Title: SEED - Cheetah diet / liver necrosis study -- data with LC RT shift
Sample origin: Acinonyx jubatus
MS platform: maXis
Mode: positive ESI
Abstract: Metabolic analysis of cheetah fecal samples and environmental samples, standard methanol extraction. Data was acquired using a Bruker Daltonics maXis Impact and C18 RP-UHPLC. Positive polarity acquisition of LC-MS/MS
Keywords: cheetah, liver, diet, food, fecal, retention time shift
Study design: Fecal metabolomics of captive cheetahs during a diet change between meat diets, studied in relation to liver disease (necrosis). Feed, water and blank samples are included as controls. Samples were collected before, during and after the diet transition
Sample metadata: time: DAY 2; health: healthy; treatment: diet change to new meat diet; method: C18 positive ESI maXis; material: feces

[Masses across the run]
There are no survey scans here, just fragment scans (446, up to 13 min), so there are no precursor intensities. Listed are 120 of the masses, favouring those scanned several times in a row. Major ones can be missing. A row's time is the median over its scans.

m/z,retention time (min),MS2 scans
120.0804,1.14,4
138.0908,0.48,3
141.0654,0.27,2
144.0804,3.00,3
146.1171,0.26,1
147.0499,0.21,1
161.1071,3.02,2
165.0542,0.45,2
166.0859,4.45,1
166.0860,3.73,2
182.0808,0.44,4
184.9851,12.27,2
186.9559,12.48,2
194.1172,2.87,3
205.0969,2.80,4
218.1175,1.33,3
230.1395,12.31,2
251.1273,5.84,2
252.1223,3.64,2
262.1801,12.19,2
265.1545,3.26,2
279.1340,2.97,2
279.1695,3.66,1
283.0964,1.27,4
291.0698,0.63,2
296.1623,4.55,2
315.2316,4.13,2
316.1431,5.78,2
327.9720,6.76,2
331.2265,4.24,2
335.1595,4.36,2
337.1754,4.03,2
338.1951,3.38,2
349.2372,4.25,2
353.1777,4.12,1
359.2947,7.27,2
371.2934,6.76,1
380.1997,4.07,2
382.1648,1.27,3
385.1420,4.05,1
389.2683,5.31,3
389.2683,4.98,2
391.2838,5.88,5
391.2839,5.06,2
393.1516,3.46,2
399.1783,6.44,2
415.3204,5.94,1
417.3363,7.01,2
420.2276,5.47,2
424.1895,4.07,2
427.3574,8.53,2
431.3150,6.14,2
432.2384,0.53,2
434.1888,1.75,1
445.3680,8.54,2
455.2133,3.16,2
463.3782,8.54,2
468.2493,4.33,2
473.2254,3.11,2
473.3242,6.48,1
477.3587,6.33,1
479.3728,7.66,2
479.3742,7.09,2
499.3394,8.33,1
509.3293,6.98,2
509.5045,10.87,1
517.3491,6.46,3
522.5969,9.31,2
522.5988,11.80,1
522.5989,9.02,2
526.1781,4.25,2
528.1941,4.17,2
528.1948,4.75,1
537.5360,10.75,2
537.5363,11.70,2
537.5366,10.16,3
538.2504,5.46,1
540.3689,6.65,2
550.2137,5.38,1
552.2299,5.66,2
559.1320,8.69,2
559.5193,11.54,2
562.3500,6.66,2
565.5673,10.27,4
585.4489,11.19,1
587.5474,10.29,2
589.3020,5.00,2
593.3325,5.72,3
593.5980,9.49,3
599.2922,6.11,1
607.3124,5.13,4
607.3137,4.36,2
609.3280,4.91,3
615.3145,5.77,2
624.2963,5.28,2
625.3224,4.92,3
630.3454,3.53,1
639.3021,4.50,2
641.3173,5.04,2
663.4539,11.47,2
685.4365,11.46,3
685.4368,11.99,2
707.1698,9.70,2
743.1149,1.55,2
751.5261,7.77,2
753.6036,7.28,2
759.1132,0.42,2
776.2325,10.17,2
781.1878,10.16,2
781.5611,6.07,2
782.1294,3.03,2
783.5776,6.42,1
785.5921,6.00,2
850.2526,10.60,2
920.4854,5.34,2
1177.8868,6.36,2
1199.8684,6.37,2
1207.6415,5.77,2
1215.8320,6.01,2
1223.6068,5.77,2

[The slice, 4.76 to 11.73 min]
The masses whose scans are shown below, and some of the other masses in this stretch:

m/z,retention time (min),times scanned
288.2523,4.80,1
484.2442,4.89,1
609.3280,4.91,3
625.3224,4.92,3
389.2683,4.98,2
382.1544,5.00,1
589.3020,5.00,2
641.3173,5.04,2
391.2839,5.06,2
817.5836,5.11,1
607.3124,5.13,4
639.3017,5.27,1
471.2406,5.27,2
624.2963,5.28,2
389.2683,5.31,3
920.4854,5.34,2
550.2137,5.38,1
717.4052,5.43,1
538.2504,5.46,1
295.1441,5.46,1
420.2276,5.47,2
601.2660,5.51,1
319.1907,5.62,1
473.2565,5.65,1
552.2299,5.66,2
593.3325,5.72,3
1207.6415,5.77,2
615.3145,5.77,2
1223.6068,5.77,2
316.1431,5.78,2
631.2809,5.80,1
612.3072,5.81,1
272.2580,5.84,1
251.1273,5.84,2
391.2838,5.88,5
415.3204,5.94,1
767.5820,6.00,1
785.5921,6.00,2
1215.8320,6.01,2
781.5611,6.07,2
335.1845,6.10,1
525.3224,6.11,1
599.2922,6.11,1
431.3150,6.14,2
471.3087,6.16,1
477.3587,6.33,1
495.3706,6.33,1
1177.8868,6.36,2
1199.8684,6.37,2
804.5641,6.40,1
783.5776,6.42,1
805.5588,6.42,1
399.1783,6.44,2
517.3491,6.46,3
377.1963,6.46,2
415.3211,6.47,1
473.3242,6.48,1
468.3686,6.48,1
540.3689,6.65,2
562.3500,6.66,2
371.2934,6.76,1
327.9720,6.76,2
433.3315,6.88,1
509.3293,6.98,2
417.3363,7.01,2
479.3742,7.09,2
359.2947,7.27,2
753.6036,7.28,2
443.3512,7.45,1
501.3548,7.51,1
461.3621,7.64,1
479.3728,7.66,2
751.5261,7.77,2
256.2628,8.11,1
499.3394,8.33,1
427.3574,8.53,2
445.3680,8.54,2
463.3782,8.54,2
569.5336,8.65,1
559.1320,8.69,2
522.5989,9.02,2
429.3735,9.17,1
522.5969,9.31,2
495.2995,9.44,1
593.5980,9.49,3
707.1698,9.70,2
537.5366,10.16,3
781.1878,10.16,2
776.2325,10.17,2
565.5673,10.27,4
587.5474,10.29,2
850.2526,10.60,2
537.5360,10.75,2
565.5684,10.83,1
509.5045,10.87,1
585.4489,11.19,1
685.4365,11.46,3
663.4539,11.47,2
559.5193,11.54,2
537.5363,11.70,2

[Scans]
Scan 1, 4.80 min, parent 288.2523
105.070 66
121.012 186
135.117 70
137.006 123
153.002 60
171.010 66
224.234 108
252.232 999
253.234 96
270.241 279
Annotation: Ion C16H34NO3+, likely [M+H]+ of C16H33NO3; structure open. Estimated probability 0.96.
Peak formulas, by exact mass: 105.070: C8H9+; 135.117: C10H15+; 252.232: C16H30NO+; 270.241: C16H32NO2+

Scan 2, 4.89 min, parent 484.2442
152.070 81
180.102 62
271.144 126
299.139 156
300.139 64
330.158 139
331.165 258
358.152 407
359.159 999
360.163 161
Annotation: Ion formula C26H34N3O6+; adduct and structure open. A better scan would help confirm this. Estimated probability 0.91.
Peak formulas, by exact mass: 152.070: C8H10NO2+; 180.102: C10H14NO2+; 271.144: C16H19N2O2+; 299.139: C17H19N2O3+; 331.165: C18H23N2O4+; 358.152: C19H22N2O5+•; 359.159: C19H23N2O5+

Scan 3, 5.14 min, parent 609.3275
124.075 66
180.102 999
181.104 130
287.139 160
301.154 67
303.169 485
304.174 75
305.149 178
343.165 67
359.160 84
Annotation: Ion C33H45N4O7+, likely [M+H]+ of C33H44N4O7; structure open. Estimated probability 0.93.
Peak formulas, by exact mass: 124.075: C7H10NO+; 180.102: C10H14NO2+; 287.139: C16H19N2O3+; 301.154: C17H21N2O3+; 303.169: C17H23N2O3+; 305.149: C16H21N2O4+; 343.165: C19H23N2O4+; 359.160: C19H23N2O5+
Ranked candidates for C33H44N4O7 [M+H]+: 15% CCC1=C(C)C(Cc2[nH]c(Cc3[nH]c(CC4NC(=O)C(C)=C4CCO)c(C)c3CCC(=O)O)c(CCC(=O)O)c2C)NC1=O; 85% other

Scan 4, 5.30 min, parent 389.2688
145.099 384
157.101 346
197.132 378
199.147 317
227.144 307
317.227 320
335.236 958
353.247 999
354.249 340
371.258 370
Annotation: Tentatively 7-Ketodeoxycholic acid, CC(CCC(=O)O)C1CCC2C3C(=O)CC4CC(O)CCC4(C)C3CC(O)C12C (C24H38O5, [M+H-H2O]+). Estimated probability 0.68. Likely class: Steroids and steroid derivatives.
Peak formulas, by exact mass: 157.101: C12H13+; 197.132: C15H17+; 199.147: C15H19+; 227.144: C16H19O+; 317.227: C24H29+; 335.236: C24H31O+; 353.247: C24H33O2+; 371.258: C24H35O3+
Ranked candidates: 68% 7-Ketodeoxycholic acid, CC(CCC(=O)O)C1CCC2C3C(=O)CC4CC(O)CCC4(C)C3CC(O)C12C as [M+H-H2O]+; 4% CC(CCC(=O)O)C1CCC2C3=CCC4CC(O)CCC4(C)C3=CC(O)C21C as [M+H]+; 28% other

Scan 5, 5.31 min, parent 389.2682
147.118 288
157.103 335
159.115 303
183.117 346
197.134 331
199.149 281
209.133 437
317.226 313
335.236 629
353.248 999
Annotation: Tentatively 7-Ketodeoxycholic acid, CC(CCC(=O)O)C1CCC2C3C(=O)CC4CC(O)CCC4(C)C3CC(O)C12C (C24H38O5, [M+H-H2O]+). A better scan would help confirm this. Estimated probability 0.54.
Peak formulas, by exact mass: 183.117: C14H15+; 209.133: C16H17+; 317.226: C24H29+; 335.236: C24H31O+; 353.248: C24H33O2+
Ranked candidates: 54% 7-Ketodeoxycholic acid, CC(CCC(=O)O)C1CCC2C3C(=O)CC4CC(O)CCC4(C)C3CC(O)C12C as [M+H-H2O]+; 8% 3,12-Diketocholanic acid, CC(CCC(=O)O)C1CCC2C3CCC4CC(=O)CCC4(C)C3CC(=O)C12C as [M+H]+; 38% other

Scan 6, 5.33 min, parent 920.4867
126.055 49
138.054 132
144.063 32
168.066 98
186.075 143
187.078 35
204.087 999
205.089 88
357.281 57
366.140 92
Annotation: Tentative composition C44H74NO19+. A better scan would help confirm this. Estimated probability 0.70.
Peak formulas, by exact mass: 126.055: C6H8NO2+; 138.054: C7H8NO2+; 168.066: C8H10NO3+; 186.075: C8H12NO4+; 204.087: C8H14NO5+; 366.140: C14H24NO10+

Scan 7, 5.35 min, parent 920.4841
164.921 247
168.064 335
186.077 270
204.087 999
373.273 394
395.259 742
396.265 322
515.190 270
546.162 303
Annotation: Tentative composition C44H74NO19+. Estimated probability 0.72.
Peak formulas, by exact mass: 168.064: C8H10NO3+; 204.087: C8H14NO5+; 373.273: C24H37O3+; 395.259: C29H33N+•; 546.162: C19H32NO17+

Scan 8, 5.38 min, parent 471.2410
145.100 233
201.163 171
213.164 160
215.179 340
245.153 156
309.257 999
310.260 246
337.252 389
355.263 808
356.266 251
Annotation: Ion C24H39O7S+, likely [M+H]+ of C24H38O7S; structure open. Estimated probability 0.85.
Peak formulas, by exact mass: 145.100: C11H13+; 201.163: C15H21+; 213.164: C16H21+; 215.179: C16H23+; 245.153: C16H21O2+; 309.257: C23H33+
Ranked candidates for C24H38O7S [M+H]+: 13% CC(CCC(=O)O)C1CCC2C3CCC4CC(OS(=O)(=O)O)CCC4(C)C3CC(=O)C12C (in silico); 87% other

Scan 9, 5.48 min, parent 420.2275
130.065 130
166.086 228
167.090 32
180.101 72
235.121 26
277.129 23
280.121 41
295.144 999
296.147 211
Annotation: Tentative composition C25H30N3O3+. Estimated probability 0.61.
Peak formulas, by exact mass: 130.065: C9H8N+; 166.086: C9H12NO2+; 180.101: C10H14NO2+; 295.144: C18H19N2O2+

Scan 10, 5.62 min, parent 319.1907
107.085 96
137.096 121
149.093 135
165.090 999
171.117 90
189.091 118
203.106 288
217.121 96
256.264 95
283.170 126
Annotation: Ion C19H27O4+, likely [M+H]+ of C19H26O4; structure open. Estimated probability 0.93.
Peak formulas, by exact mass: 107.085: C8H11+; 137.096: C9H13O+; 165.090: C10H13O2+; 189.091: C12H13O2+; 203.106: C13H15O2+; 217.121: C14H17O2+; 283.170: C19H23O2+

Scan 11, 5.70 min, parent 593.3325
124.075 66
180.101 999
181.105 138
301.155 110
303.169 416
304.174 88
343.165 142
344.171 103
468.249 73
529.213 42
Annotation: Tentatively Urobilinogen, CCC1=C(C)C(Cc2[nH]c(Cc3[nH]c(CC4NC(=O)C(C)=C4CC)c(C)c3CCC(=O)O)c(CCC(=O)O)c2C)NC1=O (C33H44N4O6, [M+H]+). Estimated probability 0.64. Likely class: Tetrapyrroles and derivatives.
Peak formulas, by exact mass: 124.075: C7H10NO+; 180.101: C10H14NO2+; 301.155: C17H21N2O3+; 303.169: C17H23N2O3+; 343.165: C19H23N2O4+; 344.171: C19H24N2O4+•; 468.249: C26H34N3O5+
Ranked candidates for C33H44N4O6 [M+H]+: 64% Urobilinogen, CCC1=C(C)C(Cc2[nH]c(Cc3[nH]c(CC4NC(=O)C(C)=C4CC)c(C)c3CCC(=O)O)c(CCC(=O)O)c2C)NC1=O; 6% CCC1=C(C)C(Cc2[nH]c(Cc3[nH]c(CC4NC(=O)C(CC)=C4C)c(C)c3CCC(=O)O)c(CCC(=O)O)c2C)NC1=O; 30% other

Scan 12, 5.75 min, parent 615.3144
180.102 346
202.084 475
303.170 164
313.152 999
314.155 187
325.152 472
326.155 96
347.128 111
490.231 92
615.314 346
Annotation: Comes out with scan 11, and together they fit one molecule, C33H44N4O6, as [M+H]+ there and [M+Na]+ here. Tentatively Urobilinogen, CCC1=C(C)C(Cc2[nH]c(Cc3[nH]c(CC4NC(=O)C(C)=C4CC)c(C)c3CCC(=O)O)c(CCC(=O)O)c2C)NC1=O (C33H44N4O6, [M+Na]+). Estimated probability 0.54.
Peak formulas, by exact mass: 180.102: C10H14NO2+; 202.084: C10H13NNaO2+; 313.152: C16H22N2NaO3+; 325.152: C17H22N2NaO3+; 347.128: C22H19O4+; 615.314: C33H44N4NaO6+ precursor
Ranked candidates for C33H44N4O6 [M+Na]+: 54% Urobilinogen, CCC1=C(C)C(Cc2[nH]c(Cc3[nH]c(CC4NC(=O)C(C)=C4CC)c(C)c3CCC(=O)O)c(CCC(=O)O)c2C)NC1=O; 16% CCC1=C(C)C(Cc2[nH]c(Cc3[nH]c(CC4NC(=O)C(CC)=C4C)c(C)c3CCC(=O)O)c(CCC(=O)O)c2C)NC1=O; 30% other

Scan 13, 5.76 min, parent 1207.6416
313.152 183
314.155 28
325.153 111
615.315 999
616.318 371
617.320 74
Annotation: Comes out with scan 11, and together they fit one molecule, C33H44N4O6, as [M+H]+ there and [2M+Na]+ here. The ion is then C66H88N8NaO12+.

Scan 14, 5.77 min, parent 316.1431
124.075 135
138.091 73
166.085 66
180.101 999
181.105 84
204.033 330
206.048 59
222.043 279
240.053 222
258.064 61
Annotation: Probably not a sample metabolite as such: calcium adduct ion, CaC13H26NO5+. Estimated probability 0.51.

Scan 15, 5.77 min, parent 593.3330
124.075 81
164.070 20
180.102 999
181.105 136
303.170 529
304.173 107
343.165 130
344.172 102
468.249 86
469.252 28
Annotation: Tentatively Urobilinogen, CCC1=C(C)C(Cc2[nH]c(Cc3[nH]c(CC4NC(=O)C(C)=C4CC)c(C)c3CCC(=O)O)c(CCC(=O)O)c2C)NC1=O (C33H44N4O6, [M+H]+). Estimated probability 0.65.
Peak formulas, by exact mass: 124.075: C7H10NO+; 180.102: C10H14NO2+; 303.170: C17H23N2O3+; 343.165: C19H23N2O4+; 344.172: C19H24N2O4+•; 468.249: C26H34N3O5+
Ranked candidates for C33H44N4O6 [M+H]+: 65% Urobilinogen, CCC1=C(C)C(Cc2[nH]c(Cc3[nH]c(CC4NC(=O)C(C)=C4CC)c(C)c3CCC(=O)O)c(CCC(=O)O)c2C)NC1=O; 6% CCC1=C(C)C(Cc2[nH]c(Cc3[nH]c(CC4NC(=O)C(CC)=C4C)c(C)c3CCC(=O)O)c(CCC(=O)O)c2C)NC1=O; 29% other

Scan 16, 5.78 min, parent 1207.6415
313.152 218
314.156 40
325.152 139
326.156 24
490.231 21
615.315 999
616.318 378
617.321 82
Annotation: Elutes with scan 11, and together they fit one molecule, C33H44N4O6, as [M+H]+ there and [2M+Na]+ here. So this ion is probably C66H88N8NaO12+.

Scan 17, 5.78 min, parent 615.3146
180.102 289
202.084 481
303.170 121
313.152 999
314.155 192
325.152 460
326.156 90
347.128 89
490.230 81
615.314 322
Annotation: Elutes with scan 11, and together they fit one molecule, C33H44N4O6, as [M+H]+ there and [M+Na]+ here. Tentatively Urobilinogen, CCC1=C(C)C(Cc2[nH]c(Cc3[nH]c(CC4NC(=O)C(C)=C4CC)c(C)c3CCC(=O)O)c(CCC(=O)O)c2C)NC1=O (C33H44N4O6, [M+Na]+). Estimated probability 0.54.
Peak formulas, by exact mass: 180.102: C10H14NO2+; 202.084: C10H13NNaO2+; 313.152: C16H22N2NaO3+; 325.152: C17H22N2NaO3+; 347.128: C22H19O4+; 615.314: C33H44N4NaO6+ precursor
Ranked candidates for C33H44N4O6 [M+Na]+: 54% Urobilinogen, CCC1=C(C)C(Cc2[nH]c(Cc3[nH]c(CC4NC(=O)C(C)=C4CC)c(C)c3CCC(=O)O)c(CCC(=O)O)c2C)NC1=O; 16% CCC1=C(C)C(Cc2[nH]c(Cc3[nH]c(CC4NC(=O)C(CC)=C4C)c(C)c3CCC(=O)O)c(CCC(=O)O)c2C)NC1=O; 30% other

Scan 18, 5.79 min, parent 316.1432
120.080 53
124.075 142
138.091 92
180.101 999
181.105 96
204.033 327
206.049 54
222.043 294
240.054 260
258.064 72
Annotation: Probably not a sample metabolite as such: calcium adduct ion, CaC13H26NO5+. Estimated probability 0.51.

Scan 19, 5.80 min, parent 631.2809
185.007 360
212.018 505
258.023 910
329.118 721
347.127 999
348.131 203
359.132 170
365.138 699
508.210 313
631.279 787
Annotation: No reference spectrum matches. Ranked ion formulas (unconfirmed): C27H43N4O13+ 0.30.

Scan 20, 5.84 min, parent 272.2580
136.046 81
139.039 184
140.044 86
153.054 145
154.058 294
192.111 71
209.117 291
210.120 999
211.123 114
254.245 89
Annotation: Ion formula C16H34NO2+; adduct and structure open. A better scan would help confirm this. Some main peaks are unassigned, so the spectrum may be mixed.

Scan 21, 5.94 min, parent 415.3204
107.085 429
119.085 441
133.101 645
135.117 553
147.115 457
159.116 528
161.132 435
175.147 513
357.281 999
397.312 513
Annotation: Ion formula C27H43O3+; adduct and structure open.

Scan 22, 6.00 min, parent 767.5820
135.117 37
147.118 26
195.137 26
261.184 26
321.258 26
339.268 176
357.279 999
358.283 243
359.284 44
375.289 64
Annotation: Ion C48H79O7+, likely [M+H]+ of C48H78O7; structure open. Estimated probability 0.91.
Peak formulas, by exact mass: 339.268: C24H35O+; 357.279: C24H37O2+; 375.289: C24H39O3+
Ranked candidates for C48H78O7 [M+H]+: 12% CC(CCC(=O)OC1CCC2(C)C(C1)CC(O)C1C2CCC2(C)C(C(C)CCC(=O)O)CCC12)C1CCC2C3C(O)CC4CC(O)CCC4(C)C3CCC12C; 8% CC(CCC(=O)OC1CCC2(C)C(CCC3C2CC(O)C2(C)C(C(C)CCC(=O)O)CCC32)C1)C1CCC2C3CCC4CC(O)CCC4(C)C3CC(O)C12C; 3% CC(CCC(=O)O)C1CCC2C3C(O)CC4CC(OC(=O)CCC(C)C5CCC6C7CCC8CC(O)CCC8(C)C7CC(O)C56C)CCC4(C)C3CCC12C; 3% CC(CCC(=O)OC1CCC2(C)C(C1)CC(O)C1C2CCC2(C)C(C(C)CCC(=O)O)CCC12)C1CCC2C3CC(O)C4CC(O)CCC4(C)C3CCC12C; 3% CC(CCC(=O)OC1CC2CC(O)CCC2(C)C2CCC3(C)C(C(C)CCC(=O)O)CCC3C12)C1CCC2C3C(O)CC4CC(O)CCC4(C)C3CCC12C; 71% other

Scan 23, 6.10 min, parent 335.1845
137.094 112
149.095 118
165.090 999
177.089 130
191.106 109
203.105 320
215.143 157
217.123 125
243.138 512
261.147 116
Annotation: Ion C19H27O5+, likely [M+H]+ of C19H26O5; structure open. Estimated probability 0.91.
Peak formulas, by exact mass: 149.095: C10H13O+; 165.090: C10H13O2+; 191.106: C12H15O2+; 203.105: C13H15O2+; 215.143: C15H19O+; 243.138: C16H19O2+; 261.147: C16H21O3+
Ranked candidates for C19H26O5 [M+H]+: 17% Cc1c(C)c2c(c(C)c1O)C=CC(C)(CCC(O)C(C)C(=O)O)O2 (in silico); 83% other

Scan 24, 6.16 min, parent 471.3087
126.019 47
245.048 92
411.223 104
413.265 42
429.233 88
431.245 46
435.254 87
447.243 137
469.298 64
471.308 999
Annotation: Tentative composition C27H44NaO5+. This ion alone may not settle the call.

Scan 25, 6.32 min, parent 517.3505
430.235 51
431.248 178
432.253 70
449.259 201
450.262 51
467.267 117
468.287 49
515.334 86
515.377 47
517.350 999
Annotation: Tentative composition C29H50NaO6+.

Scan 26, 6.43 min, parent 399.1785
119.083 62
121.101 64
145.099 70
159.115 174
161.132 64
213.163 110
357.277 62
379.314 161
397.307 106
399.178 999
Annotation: Tentative composition C21H28NaO6+. This ion alone may not settle the call.

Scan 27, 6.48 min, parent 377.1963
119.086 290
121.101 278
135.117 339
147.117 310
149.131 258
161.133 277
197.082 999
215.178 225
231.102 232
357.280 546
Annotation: Ion C21H29O6+, likely [M+H]+ of C21H28O6; structure open. Estimated probability 0.88.
Peak formulas, by exact mass: 119.086: C9H11+; 121.101: C9H13+; 135.117: C10H15+; 147.117: C11H15+; 149.131: C11H17+; 161.133: C12H17+; 215.178: C16H23+; 231.102: C14H15O3+

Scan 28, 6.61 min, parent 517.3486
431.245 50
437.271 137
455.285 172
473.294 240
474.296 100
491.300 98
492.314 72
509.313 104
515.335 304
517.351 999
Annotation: Tentative composition C29H50NaO6+. A better scan would help confirm this.

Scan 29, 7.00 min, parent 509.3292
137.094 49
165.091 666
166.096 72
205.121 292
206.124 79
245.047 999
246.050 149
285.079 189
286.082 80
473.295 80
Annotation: Ion C29H49O5S+, likely [M+H]+ of C29H48O5S; structure open. Estimated probability 0.88.
Peak formulas, by exact mass: 165.091: C10H13O2+; 205.121: C13H17O2+; 245.047: C10H13O5S+; 285.079: C13H17O5S+
Ranked candidates for C29H48O5S [M+H]+: 10% Cc1c(C)c2c(c(C)c1OS(=O)(=O)O)CCC(C)(C=CCC(C)CCCC(C)CCCC(C)C)O2 (in silico); 90% other

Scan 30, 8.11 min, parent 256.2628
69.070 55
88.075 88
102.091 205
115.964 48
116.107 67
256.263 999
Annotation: Ion C16H34NO+, likely [M+H]+ of C16H33NO; structure open. Estimated probability 0.94.
Peak formulas, by exact mass: 69.070: C5H9+; 88.075: C4H10NO+; 102.091: C5H12NO+; 116.107: C6H14NO+; 256.263: C16H34NO+ precursor
Ranked candidates for C16H33NO [M+H]+: 27% Palmitamide, CCCCCCCCCCCCCCCC(N)=O; 73% other

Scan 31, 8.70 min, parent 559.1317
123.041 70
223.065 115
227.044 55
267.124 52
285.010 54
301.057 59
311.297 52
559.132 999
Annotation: Reads as siloxane background ion. A better scan would help confirm this. Estimated probability 0.93.

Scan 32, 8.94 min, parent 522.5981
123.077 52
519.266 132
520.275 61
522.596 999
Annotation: Tentative composition C36H76N+.

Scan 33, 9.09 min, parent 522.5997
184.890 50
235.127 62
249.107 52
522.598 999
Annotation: Tentative composition C36H76N+. A better scan would help confirm this.

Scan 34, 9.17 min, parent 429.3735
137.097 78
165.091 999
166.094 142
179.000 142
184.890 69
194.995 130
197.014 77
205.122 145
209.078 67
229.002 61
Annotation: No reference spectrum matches. Ranked ion formulas (unconfirmed): C29H49O2+ 0.32.

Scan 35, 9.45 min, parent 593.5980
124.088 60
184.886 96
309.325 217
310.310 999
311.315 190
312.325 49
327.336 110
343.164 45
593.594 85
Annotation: Likely CCCCCCCCCCCCCCCCCC(=O)NCCNC(=O)CCCCCCCCCCCCCCCCC or a close isomer (C38H76N2O2, [M+H]+). Estimated probability 0.74.
Peak formulas, by exact mass: 309.325: C20H41N2+; 310.310: C20H40NO+; 312.325: C20H42NO+; 327.336: C20H43N2O+; 593.594: C38H77N2O2+ precursor

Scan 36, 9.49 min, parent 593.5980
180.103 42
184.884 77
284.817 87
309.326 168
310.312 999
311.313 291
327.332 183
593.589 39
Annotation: Tentative composition C38H77N2O2+. This spectrum alone may not be enough to confirm it.

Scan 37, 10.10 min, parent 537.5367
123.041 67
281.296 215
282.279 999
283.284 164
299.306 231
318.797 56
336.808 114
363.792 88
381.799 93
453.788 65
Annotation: [M+H]+ of C34H68N2O2; a weak lead is N-[2-(hexadecanoylamino)ethyl]hexadecanamide, CCCCCCCCCCCCCCCC(=O)NCCNC(=O)CCCCCCCCCCCCCCC or something close to it. Estimated probability 0.69.
Peak formulas, by exact mass: 282.279: C18H36NO+; 299.306: C18H39N2O+

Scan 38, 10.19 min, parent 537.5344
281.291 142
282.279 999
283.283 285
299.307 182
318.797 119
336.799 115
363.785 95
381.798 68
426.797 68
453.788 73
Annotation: [M+H]+ of C34H68N2O2; a weak lead is N-[2-(hexadecanoylamino)ethyl]hexadecanamide, CCCCCCCCCCCCCCCC(=O)NCCNC(=O)CCCCCCCCCCCCCCC or something close to it. Estimated probability 0.66.
Peak formulas, by exact mass: 282.279: C18H36NO+

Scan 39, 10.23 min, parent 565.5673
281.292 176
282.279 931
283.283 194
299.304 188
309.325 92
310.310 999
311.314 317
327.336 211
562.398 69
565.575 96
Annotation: Likely N-[2-(hexadecanoylamino)ethyl]octadecanamide, CCCCCCCCCCCCCCCCCC(=O)NCCNC(=O)CCCCCCCCCCCCCCC or a close isomer (C36H72N2O2, [M+H]+). Estimated probability 0.73.
Peak formulas, by exact mass: 282.279: C18H36NO+; 299.304: C18H39N2O+; 309.325: C20H41N2+; 310.310: C20H40NO+; 327.336: C20H43N2O+

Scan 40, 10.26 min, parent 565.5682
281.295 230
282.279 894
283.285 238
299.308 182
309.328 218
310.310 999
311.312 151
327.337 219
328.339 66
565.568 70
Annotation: Likely N-[2-(hexadecanoylamino)ethyl]octadecanamide, CCCCCCCCCCCCCCCCCC(=O)NCCNC(=O)CCCCCCCCCCCCCCC or a close isomer (C36H72N2O2, [M+H]+). Estimated probability 0.73.
Peak formulas, by exact mass: 281.295: C18H37N2+; 282.279: C18H36NO+; 310.310: C20H40NO+; 327.337: C20H43N2O+; 565.568: C36H73N2O2+ precursor

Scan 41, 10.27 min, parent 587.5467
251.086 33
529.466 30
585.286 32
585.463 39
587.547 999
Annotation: Comes out with scan 39, and the two masses fit one molecule, C36H72N2O2, as [M+H]+ there and [M+Na]+ here. The ion is then C36H72N2NaO2+.

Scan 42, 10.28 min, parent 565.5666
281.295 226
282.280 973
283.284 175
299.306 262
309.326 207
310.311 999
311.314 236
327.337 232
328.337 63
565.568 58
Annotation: Likely N-[2-(hexadecanoylamino)ethyl]octadecanamide, CCCCCCCCCCCCCCCCCC(=O)NCCNC(=O)CCCCCCCCCCCCCCC or a close isomer (C36H72N2O2, [M+H]+). Estimated probability 0.73.
Peak formulas, by exact mass: 281.295: C18H37N2+; 299.306: C18H39N2O+; 309.326: C20H41N2+; 310.311: C20H40NO+; 327.337: C20H43N2O+; 565.568: C36H73N2O2+ precursor

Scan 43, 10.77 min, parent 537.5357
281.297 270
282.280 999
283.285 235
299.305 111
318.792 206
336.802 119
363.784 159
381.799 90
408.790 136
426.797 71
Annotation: [M+H]+ of C34H68N2O2; a weak lead is N-[2-(hexadecanoylamino)ethyl]hexadecanamide, CCCCCCCCCCCCCCCC(=O)NCCNC(=O)CCCCCCCCCCCCCCC or something close to it.

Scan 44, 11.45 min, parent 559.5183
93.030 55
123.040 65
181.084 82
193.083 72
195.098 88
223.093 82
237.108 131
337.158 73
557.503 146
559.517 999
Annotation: Tentative composition C34H68N2NaO2+. This ion alone may not settle the call.

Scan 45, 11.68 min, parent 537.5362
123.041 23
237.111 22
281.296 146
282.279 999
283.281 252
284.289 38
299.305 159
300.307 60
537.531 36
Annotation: [M+H]+ of C34H68N2O2; a weak lead is N-[2-(hexadecanoylamino)ethyl]hexadecanamide, CCCCCCCCCCCCCCCC(=O)NCCNC(=O)CCCCCCCCCCCCCCC or something close to it. A better scan would help confirm this. Estimated probability 0.52.
Peak formulas, by exact mass: 281.296: C18H37N2+; 282.279: C18H36NO+; 299.305: C18H39N2O+; 537.531: C34H69N2O2+ precursor

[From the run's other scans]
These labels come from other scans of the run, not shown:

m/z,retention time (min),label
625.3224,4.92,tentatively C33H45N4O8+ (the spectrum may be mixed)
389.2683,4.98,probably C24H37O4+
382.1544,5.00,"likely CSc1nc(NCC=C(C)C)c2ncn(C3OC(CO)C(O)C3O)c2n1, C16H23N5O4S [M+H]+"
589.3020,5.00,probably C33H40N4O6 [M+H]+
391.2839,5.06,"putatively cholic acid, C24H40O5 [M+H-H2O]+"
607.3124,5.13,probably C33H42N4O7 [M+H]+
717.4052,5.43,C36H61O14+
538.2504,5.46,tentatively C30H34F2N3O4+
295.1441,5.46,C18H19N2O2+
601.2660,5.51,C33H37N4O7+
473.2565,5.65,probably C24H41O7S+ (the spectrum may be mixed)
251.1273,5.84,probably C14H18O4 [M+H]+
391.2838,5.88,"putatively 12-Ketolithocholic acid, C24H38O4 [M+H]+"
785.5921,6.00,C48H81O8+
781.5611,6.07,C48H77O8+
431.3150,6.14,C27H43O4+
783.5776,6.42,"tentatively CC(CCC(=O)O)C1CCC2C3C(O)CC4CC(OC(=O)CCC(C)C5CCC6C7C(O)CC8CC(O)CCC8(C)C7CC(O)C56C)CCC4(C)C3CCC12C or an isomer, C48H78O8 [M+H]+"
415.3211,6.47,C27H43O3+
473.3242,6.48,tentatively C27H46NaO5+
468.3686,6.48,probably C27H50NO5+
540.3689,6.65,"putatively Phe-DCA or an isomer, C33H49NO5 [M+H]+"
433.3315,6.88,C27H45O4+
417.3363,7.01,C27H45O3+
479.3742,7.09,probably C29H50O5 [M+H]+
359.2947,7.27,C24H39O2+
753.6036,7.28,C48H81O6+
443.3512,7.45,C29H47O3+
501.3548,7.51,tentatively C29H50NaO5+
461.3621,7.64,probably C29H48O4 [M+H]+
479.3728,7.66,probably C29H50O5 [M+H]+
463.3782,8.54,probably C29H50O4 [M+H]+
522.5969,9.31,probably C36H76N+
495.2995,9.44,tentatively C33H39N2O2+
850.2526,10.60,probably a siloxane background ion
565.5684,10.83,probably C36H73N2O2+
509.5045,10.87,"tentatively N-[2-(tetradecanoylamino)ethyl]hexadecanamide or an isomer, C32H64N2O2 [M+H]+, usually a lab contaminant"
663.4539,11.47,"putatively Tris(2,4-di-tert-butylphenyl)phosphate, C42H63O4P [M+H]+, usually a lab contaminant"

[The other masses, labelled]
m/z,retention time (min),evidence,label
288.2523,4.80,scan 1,probably C16H33NO3 [M+H]+
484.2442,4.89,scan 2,probably C26H34N3O6+
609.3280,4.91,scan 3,probably C33H44N4O7 [M+H]+
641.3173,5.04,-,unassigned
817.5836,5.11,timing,probably [2M+H]+ of the molecule that gives 391.2839 (putatively cholic acid)
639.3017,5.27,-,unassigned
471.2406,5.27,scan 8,probably C24H38O7S [M+H]+
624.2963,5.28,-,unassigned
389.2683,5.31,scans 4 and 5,"tentatively 7-Ketodeoxycholic acid, C24H38O5 [M+H-H2O]+"
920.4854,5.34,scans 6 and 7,tentatively C44H74NO19+
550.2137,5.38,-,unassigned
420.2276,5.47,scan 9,tentatively C25H30N3O3+
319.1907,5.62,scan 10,probably C19H26O4 [M+H]+
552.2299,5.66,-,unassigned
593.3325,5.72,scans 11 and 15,"tentatively Urobilinogen, C33H44N4O6 [M+H]+"
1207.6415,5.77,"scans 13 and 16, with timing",probably [2M+Na]+ of the molecule that gives 593.3325 (tentatively Urobilinogen)
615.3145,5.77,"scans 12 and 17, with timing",probably [M+Na]+ of the molecule that gives 593.3325 (tentatively Urobilinogen)
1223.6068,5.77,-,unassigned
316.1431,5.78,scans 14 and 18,probably a calcium adduct ion
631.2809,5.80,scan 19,unassigned
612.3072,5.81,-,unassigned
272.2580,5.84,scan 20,probably C16H34NO2+ (the spectrum may be mixed)
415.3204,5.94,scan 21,probably C27H43O3+
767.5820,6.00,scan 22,probably C48H78O7 [M+H]+
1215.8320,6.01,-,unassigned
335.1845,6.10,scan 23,probably C19H26O5 [M+H]+
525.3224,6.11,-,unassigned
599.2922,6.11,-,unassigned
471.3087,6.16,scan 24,tentatively C27H44NaO5+
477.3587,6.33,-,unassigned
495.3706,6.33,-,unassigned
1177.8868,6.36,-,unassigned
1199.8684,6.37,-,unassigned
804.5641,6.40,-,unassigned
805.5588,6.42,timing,probably [M+Na]+ of the molecule that gives 783.5776 (C48H78O8)
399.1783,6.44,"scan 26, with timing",probably [M+Na]+ of the molecule that gives 377.1963 (C21H28O6)
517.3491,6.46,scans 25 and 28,tentatively C29H50NaO6+
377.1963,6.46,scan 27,probably C21H28O6 [M+H]+
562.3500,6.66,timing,probably [M+Na]+ of the molecule that gives 540.3689 (putatively Phe-DCA or an isomer)
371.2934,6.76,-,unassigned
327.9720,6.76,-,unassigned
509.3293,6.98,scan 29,probably C29H48O5S [M+H]+
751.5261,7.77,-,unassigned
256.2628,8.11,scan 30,probably C16H33NO [M+H]+
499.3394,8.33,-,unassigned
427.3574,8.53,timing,probably [M+H-2H2O]+ of the molecule that gives 463.3782 (C29H50O4)
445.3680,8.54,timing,probably [M+H-H2O]+ of the molecule that gives 463.3782 (C29H50O4)
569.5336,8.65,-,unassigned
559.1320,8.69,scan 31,probably a siloxane background ion
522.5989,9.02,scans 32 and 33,tentatively C36H76N+
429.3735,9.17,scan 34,unassigned
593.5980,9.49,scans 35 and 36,"likely CCCCCCCCCCCCCCCCCC(=O)NCCNC(=O)CCCCCCCCCCCCCCCCC or an isomer, C38H76N2O2 [M+H]+, usually a lab contaminant"
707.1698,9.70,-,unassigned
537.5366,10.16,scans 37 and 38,"tentatively N-[2-(hexadecanoylamino)ethyl]hexadecanamide or an isomer, C34H68N2O2 [M+H]+, usually a lab contaminant"
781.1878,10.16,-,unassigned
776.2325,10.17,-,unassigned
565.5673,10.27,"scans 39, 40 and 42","likely N-[2-(hexadecanoylamino)ethyl]octadecanamide or an isomer, C36H72N2O2 [M+H]+, usually a lab contaminant"
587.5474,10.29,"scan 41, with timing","probably [M+Na]+ of the molecule that gives 565.5673 (likely N-[2-(hexadecanoylamino)ethyl]octadecanamide or an isomer), usually a lab contaminant"
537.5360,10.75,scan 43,"tentatively N-[2-(hexadecanoylamino)ethyl]hexadecanamide or an isomer, C34H68N2O2 [M+H]+, usually a lab contaminant"
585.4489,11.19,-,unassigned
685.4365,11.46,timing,"probably [M+Na]+ of the molecule that gives 663.4539 (putatively Tris(2,4-di-tert-butylphenyl)phosphate), usually a lab contaminant"
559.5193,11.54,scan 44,tentatively C34H68N2NaO2+
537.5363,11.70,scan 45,"tentatively N-[2-(hexadecanoylamino)ethyl]hexadecanamide or an isomer, C34H68N2O2 [M+H]+, usually a lab contaminant"

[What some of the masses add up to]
- At 5.06 min, 2 masses probably come from one molecule, putatively cholic acid (C24H40O5): 391.2839 [M+H-H2O]+ and 817.5836 [2M+H]+.
- At 5.72 min, 3 masses probably come from one molecule, tentatively Urobilinogen (C33H44N4O6): 593.3325 [M+H]+, 615.3145 [M+Na]+ and 1207.6415 [2M+Na]+.
- At 6.42 min, 2 masses probably come from one molecule, tentatively CC(CCC(=O)O)C1CCC2C3C(O)CC4CC(OC(=O)CCC(C)C5CCC6C7C(O)CC8CC(O)CCC8(C)C7CC(O)C56C)CCC4(C)C3CCC12C or an isomer (C48H78O8): 783.5776 [M+H]+ and 805.5588 [M+Na]+.
- At 6.46 min, 2 masses probably come from one molecule, C21H28O6: 377.1963 [M+H]+ and 399.1783 [M+Na]+.
- At 6.65 min, 2 masses probably come from one molecule, putatively Phe-DCA or an isomer (C33H49NO5): 540.3689 [M+H]+ and 562.3500 [M+Na]+.
- At 8.54 min, 3 masses probably come from one molecule, C29H50O4: 463.3782 [M+H]+, 445.3680 [M+H-H2O]+ and 427.3574 [M+H-2H2O]+.
- At 10.27 min, 2 masses probably come from one molecule, likely N-[2-(hexadecanoylamino)ethyl]octadecanamide or an isomer (C36H72N2O2), usually a lab contaminant: 565.5673 [M+H]+ and 587.5474 [M+Na]+.
- At 11.47 min, 2 masses probably come from one molecule, putatively Tris(2,4-di-tert-butylphenyl)phosphate (C42H63O4P), usually a lab contaminant: 663.4539 [M+H]+ and 685.4365 [M+Na]+.